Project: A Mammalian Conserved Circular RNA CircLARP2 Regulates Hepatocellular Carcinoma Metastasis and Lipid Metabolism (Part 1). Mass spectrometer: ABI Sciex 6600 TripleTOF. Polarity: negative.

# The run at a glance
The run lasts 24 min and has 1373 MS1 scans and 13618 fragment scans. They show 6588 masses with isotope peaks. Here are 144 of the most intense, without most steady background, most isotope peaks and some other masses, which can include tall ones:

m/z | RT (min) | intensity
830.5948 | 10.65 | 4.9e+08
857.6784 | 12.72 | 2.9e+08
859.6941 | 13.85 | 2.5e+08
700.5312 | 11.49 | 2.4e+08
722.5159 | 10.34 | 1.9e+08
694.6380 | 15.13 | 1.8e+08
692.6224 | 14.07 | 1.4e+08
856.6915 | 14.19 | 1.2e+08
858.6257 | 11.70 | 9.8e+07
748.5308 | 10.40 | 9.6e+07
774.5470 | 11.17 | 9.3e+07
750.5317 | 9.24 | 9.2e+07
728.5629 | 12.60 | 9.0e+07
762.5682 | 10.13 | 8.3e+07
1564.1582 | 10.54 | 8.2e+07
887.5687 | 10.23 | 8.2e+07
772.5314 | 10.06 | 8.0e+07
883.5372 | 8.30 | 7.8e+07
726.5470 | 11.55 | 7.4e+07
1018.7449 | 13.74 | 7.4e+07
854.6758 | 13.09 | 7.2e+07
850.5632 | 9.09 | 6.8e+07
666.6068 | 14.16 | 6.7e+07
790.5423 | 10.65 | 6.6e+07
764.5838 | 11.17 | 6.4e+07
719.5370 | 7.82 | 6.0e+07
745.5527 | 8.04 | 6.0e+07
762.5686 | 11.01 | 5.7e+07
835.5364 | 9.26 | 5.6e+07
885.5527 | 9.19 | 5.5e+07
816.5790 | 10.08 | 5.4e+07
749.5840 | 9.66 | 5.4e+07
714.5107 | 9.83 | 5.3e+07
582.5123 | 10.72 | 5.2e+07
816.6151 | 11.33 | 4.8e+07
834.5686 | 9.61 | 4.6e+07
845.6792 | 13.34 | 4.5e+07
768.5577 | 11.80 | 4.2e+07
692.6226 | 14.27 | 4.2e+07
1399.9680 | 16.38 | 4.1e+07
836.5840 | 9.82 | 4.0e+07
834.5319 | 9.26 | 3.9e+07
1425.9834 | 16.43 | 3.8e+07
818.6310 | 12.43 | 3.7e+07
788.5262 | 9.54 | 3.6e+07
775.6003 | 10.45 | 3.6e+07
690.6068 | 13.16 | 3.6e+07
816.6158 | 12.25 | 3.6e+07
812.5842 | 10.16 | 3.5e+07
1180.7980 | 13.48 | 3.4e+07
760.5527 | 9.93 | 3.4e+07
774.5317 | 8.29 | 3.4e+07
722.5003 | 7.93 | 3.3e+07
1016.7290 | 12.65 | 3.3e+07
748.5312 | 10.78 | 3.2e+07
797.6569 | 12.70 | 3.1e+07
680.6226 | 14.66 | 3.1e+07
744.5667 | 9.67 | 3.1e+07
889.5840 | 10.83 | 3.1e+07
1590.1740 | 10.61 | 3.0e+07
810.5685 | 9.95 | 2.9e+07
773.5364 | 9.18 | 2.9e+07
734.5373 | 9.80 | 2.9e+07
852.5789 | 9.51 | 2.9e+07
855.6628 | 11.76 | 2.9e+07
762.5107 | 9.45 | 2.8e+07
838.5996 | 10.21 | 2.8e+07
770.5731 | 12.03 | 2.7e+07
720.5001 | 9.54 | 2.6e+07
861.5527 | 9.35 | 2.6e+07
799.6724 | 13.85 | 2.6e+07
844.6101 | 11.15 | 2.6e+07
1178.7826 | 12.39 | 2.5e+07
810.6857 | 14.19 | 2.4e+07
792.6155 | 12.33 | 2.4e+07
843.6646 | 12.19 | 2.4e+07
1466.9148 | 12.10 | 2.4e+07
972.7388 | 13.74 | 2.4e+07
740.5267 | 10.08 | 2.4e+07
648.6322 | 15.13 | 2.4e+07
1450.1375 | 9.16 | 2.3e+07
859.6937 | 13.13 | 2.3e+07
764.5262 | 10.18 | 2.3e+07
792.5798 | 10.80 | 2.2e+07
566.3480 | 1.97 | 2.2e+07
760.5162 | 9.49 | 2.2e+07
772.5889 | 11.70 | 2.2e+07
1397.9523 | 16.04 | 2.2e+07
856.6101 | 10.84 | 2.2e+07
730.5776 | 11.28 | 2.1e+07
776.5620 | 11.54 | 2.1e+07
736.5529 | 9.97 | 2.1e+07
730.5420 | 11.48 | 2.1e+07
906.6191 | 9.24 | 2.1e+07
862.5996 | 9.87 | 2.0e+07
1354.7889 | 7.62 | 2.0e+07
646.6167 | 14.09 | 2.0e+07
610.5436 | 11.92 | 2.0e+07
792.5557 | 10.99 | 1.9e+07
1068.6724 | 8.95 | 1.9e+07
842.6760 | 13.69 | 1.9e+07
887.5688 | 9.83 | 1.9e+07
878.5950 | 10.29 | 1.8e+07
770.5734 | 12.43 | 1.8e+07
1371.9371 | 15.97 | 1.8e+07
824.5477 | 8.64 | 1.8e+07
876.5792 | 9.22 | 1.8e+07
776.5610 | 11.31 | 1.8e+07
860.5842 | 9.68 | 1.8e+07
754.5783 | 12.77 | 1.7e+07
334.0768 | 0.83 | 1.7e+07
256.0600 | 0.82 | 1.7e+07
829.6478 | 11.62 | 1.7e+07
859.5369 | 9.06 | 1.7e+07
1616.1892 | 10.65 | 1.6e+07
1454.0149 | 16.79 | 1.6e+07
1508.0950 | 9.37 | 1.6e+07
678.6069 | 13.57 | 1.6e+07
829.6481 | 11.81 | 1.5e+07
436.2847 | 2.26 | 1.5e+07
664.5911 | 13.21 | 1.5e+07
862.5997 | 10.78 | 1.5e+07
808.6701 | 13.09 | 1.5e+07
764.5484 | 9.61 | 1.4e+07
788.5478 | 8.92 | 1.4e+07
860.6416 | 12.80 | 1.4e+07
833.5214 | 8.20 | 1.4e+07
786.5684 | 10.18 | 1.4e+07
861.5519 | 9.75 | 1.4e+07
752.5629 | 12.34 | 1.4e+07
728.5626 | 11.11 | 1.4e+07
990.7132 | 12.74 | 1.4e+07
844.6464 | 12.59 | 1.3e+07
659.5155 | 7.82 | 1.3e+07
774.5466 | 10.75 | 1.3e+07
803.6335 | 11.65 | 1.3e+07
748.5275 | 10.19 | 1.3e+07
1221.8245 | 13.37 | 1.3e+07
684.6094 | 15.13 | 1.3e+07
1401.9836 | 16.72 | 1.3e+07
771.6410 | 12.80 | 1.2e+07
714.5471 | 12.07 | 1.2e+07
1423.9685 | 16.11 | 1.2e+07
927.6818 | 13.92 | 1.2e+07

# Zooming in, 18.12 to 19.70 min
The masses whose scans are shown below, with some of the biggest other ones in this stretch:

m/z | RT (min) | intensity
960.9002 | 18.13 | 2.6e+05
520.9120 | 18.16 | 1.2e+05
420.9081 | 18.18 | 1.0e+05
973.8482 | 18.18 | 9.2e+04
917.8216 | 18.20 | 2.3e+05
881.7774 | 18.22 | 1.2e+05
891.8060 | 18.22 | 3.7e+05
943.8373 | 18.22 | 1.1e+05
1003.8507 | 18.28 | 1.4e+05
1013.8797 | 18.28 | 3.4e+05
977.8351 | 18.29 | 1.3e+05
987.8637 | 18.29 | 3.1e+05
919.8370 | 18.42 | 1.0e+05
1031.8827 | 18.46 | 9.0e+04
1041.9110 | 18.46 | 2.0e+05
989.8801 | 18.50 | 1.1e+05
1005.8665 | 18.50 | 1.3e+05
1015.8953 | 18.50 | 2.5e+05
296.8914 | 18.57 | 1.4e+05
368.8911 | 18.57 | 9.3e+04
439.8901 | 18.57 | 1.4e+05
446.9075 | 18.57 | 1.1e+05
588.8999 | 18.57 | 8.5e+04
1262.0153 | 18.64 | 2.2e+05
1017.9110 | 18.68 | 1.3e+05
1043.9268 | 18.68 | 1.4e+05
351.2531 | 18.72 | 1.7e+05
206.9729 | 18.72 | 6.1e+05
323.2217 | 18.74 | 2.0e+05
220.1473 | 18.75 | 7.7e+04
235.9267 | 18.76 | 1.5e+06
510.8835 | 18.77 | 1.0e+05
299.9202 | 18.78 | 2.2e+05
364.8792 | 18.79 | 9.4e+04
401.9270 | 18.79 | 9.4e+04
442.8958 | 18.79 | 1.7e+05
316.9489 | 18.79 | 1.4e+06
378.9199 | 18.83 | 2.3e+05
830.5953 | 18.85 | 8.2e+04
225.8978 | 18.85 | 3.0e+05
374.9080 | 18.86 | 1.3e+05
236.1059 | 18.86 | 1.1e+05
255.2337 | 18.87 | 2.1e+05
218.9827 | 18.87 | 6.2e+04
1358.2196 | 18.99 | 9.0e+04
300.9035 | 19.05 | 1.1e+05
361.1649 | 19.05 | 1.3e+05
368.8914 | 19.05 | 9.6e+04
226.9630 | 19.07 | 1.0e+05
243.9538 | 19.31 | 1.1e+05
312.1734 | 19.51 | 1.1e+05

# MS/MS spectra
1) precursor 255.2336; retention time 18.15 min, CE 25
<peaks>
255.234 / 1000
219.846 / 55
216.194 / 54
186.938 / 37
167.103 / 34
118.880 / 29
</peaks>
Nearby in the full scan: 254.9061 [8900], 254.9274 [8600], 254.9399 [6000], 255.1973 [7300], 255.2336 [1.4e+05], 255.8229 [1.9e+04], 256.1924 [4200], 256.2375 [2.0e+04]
Best ion formula, uncertain: C16H31O2-. Possibly formed in the source.

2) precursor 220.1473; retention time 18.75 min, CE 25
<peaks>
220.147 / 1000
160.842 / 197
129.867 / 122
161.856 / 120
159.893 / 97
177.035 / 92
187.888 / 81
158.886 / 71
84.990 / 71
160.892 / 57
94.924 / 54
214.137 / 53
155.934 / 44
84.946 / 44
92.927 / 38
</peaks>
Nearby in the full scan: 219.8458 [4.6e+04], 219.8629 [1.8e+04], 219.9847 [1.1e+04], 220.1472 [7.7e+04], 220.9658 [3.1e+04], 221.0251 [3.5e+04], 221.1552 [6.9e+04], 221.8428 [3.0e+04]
Likely inorganic or metal-containing ion. The spectrum may be mixed.

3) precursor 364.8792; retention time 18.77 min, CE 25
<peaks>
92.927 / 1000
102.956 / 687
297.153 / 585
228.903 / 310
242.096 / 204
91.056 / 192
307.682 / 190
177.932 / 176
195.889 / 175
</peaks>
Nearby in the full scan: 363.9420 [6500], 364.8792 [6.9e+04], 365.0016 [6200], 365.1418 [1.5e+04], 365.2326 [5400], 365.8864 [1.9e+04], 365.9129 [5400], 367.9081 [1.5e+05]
Likely inorganic or metal-containing ion. This scan alone may not settle the call.

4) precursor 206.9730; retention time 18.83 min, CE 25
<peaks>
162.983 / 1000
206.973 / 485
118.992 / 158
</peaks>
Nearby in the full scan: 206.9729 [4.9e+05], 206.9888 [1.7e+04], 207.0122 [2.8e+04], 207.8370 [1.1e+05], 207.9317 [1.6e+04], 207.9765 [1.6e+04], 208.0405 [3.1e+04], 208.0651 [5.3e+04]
Likely inorganic or metal-containing ion.

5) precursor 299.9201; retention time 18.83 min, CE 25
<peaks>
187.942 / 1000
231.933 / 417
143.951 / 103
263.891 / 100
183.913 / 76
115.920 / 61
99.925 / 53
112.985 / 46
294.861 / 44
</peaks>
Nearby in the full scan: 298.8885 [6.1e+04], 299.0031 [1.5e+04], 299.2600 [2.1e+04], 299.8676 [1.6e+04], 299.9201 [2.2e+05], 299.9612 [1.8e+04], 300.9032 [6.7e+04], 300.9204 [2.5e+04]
Likely inorganic or metal-containing ion.

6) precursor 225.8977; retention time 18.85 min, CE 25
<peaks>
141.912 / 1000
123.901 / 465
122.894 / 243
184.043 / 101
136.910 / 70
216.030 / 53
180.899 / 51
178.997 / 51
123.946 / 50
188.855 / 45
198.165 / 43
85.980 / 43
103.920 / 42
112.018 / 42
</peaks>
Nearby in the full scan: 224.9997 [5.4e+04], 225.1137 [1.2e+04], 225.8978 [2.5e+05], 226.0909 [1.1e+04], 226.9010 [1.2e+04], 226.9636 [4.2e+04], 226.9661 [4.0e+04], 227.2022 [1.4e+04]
Likely inorganic or metal-containing ion.

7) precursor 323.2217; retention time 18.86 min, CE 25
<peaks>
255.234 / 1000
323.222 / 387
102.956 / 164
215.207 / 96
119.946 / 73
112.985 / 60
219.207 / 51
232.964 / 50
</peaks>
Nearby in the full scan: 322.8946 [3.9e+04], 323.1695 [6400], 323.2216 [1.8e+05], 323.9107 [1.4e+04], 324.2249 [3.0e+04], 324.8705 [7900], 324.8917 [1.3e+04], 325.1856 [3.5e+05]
Tentatively Palmitic acid, CCCCCCCCCCCCCCCC(=O)O or a related isomer (C16H32O2, [M-H+HCOONa]-). This ion alone may not settle the call.
Peak assignments: 112.985 = C2H2NaO4-; 255.234 = C16H31O2- (CHNaO2 lost); 323.222 = C17H32NaO4- precursor

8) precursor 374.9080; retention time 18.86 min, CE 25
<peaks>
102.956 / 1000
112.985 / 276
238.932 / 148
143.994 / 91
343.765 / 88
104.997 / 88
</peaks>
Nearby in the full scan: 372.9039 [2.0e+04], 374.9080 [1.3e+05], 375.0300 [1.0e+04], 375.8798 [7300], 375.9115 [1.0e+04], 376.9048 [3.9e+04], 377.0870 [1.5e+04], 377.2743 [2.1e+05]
Probably not a sample metabolite as such: salt cluster ion, C5H5O10ClNa5-. This scan alone may not settle the call.

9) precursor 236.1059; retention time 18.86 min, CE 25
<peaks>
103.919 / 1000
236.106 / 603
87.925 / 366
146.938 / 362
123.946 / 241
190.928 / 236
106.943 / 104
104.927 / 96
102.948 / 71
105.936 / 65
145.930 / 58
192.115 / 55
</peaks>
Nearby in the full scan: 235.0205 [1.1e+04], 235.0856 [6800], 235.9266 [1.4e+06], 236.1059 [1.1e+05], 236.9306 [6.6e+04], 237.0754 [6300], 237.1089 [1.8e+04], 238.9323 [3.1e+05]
Likely inorganic or metal-containing ion. The spectrum may be mixed.

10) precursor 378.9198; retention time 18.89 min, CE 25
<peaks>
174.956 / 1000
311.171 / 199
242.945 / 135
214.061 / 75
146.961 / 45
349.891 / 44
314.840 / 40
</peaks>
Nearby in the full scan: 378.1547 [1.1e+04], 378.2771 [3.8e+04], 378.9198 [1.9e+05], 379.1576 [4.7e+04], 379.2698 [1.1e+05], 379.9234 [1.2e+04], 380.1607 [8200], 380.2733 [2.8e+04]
Likely inorganic or metal-containing ion.

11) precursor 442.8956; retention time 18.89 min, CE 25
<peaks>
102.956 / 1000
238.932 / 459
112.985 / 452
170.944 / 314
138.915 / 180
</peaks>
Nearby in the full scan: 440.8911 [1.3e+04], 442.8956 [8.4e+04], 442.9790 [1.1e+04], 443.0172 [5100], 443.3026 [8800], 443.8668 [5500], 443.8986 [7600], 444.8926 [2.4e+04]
Likely inorganic or metal-containing ion.

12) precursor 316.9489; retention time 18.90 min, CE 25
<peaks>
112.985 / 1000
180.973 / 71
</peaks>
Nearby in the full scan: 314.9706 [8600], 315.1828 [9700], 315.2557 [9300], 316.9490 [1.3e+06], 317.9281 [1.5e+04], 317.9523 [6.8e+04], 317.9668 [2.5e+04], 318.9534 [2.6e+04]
Probably not a sample metabolite as such: salt cluster ion, C5HO6F6Na2-.

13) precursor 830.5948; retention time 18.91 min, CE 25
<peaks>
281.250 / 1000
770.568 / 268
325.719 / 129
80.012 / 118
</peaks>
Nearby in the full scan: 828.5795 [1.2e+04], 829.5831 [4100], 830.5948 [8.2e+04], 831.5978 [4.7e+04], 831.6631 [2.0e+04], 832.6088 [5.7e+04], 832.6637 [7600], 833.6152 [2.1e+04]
Likely the lipid PC 36:2 (C44H84NO8P, [M+HCOO]-).
Peak assignments: 281.250 = C18H33O2-

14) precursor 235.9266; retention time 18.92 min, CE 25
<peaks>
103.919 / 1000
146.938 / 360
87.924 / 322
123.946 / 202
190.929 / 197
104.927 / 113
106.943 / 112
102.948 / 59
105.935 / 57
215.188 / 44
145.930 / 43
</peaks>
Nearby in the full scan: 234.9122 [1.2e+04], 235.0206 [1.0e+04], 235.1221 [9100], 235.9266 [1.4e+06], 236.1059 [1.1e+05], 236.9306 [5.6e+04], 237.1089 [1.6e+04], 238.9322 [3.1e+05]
Likely inorganic or metal-containing ion.

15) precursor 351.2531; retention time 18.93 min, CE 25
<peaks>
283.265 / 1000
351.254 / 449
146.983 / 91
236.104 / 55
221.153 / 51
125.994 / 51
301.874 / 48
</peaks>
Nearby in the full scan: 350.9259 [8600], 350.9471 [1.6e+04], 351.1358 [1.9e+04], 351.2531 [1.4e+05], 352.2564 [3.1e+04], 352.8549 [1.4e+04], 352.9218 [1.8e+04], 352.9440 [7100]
Best ion formula, uncertain: C19H36NaO4-. This ion alone may not settle the call.
Peak assignments: 221.153 = C12H22NaO2-; 283.265 = C18H35O2- (CHNaO2 lost); 351.254 = C19H36NaO4- precursor

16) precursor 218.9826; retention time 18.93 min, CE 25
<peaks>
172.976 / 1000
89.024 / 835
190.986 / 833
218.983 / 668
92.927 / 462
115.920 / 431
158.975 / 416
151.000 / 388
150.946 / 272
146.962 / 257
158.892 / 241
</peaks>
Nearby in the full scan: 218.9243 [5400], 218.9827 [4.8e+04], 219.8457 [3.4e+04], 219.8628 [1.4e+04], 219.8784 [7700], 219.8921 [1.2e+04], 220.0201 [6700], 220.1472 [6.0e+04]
Likely inorganic or metal-containing ion.

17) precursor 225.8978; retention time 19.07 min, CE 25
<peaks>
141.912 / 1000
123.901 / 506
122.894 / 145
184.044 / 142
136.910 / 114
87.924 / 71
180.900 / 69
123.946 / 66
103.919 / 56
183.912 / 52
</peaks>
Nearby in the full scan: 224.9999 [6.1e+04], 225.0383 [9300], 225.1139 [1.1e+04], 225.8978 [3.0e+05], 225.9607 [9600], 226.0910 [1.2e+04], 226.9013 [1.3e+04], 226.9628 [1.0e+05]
Likely inorganic or metal-containing ion.

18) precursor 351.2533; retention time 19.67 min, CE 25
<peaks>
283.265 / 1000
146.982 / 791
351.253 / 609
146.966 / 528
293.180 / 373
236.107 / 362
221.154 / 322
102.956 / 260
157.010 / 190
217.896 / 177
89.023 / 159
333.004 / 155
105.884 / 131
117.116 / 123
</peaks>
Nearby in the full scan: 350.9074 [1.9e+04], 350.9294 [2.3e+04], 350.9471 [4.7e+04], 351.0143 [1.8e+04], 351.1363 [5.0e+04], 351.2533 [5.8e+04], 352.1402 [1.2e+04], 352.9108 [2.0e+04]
Best ion formula, uncertain: C19H36NaO4-. This ion alone may not settle the call. Some main peaks are unassigned, so the spectrum may be mixed. The spectrum may be mixed.

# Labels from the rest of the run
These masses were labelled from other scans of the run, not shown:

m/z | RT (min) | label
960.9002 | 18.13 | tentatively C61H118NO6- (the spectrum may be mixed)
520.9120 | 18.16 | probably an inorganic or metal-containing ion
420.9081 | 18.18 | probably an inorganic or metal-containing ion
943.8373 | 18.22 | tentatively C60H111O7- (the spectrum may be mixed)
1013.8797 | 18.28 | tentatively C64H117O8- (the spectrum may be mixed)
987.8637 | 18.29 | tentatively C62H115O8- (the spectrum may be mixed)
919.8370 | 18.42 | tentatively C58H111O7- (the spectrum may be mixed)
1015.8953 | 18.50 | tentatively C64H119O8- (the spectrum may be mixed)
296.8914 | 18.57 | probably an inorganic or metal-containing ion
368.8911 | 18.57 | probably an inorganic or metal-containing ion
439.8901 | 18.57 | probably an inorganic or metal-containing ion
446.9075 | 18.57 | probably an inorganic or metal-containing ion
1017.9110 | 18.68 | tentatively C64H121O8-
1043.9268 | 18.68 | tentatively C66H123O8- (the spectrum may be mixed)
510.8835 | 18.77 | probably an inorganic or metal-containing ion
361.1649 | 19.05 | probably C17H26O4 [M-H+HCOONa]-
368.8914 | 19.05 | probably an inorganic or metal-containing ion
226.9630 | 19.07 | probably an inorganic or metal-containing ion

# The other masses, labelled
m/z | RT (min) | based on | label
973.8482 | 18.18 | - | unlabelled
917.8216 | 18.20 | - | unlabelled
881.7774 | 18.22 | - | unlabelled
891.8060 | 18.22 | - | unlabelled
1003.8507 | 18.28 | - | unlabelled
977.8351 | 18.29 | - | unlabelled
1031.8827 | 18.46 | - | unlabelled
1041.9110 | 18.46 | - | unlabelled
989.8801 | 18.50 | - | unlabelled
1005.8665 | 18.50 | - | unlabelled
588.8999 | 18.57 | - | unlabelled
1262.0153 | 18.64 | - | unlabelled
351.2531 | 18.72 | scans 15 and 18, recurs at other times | tentatively C19H36NaO4- (perhaps background, or a peak's tail)
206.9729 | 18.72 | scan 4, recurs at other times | probably an inorganic or metal-containing ion (perhaps background, or a peak's tail)
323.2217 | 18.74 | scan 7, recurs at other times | tentatively Palmitic acid or an isomer, C16H32O2 [M-H+HCOONa]- (perhaps background, or a peak's tail)
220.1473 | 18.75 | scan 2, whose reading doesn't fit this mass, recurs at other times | unlabelled (perhaps background, or a peak's tail)
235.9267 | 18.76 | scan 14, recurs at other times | probably an inorganic or metal-containing ion (perhaps background, or a peak's tail)
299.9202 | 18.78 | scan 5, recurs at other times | probably an inorganic or metal-containing ion (perhaps background, or a peak's tail)
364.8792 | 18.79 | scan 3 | probably an inorganic or metal-containing ion
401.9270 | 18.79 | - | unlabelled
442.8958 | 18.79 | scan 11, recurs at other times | probably an inorganic or metal-containing ion (perhaps background, or a peak's tail)
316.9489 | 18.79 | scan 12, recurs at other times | probably a salt cluster ion (perhaps background, or a peak's tail)
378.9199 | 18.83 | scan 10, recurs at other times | probably an inorganic or metal-containing ion (perhaps background, or a peak's tail)
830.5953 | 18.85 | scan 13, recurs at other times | likely PC 36:2, C44H84NO8P [M+HCOO]- (perhaps background, or a peak's tail)
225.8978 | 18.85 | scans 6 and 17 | probably an inorganic or metal-containing ion
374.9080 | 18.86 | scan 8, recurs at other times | probably a salt cluster ion (perhaps background, or a peak's tail)
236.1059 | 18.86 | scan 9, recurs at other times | probably an inorganic or metal-containing ion (perhaps background, or a peak's tail)
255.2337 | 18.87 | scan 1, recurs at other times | tentatively C16H31O2- (perhaps background, or a peak's tail)
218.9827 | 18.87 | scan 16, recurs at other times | probably an inorganic or metal-containing ion (perhaps background, or a peak's tail)
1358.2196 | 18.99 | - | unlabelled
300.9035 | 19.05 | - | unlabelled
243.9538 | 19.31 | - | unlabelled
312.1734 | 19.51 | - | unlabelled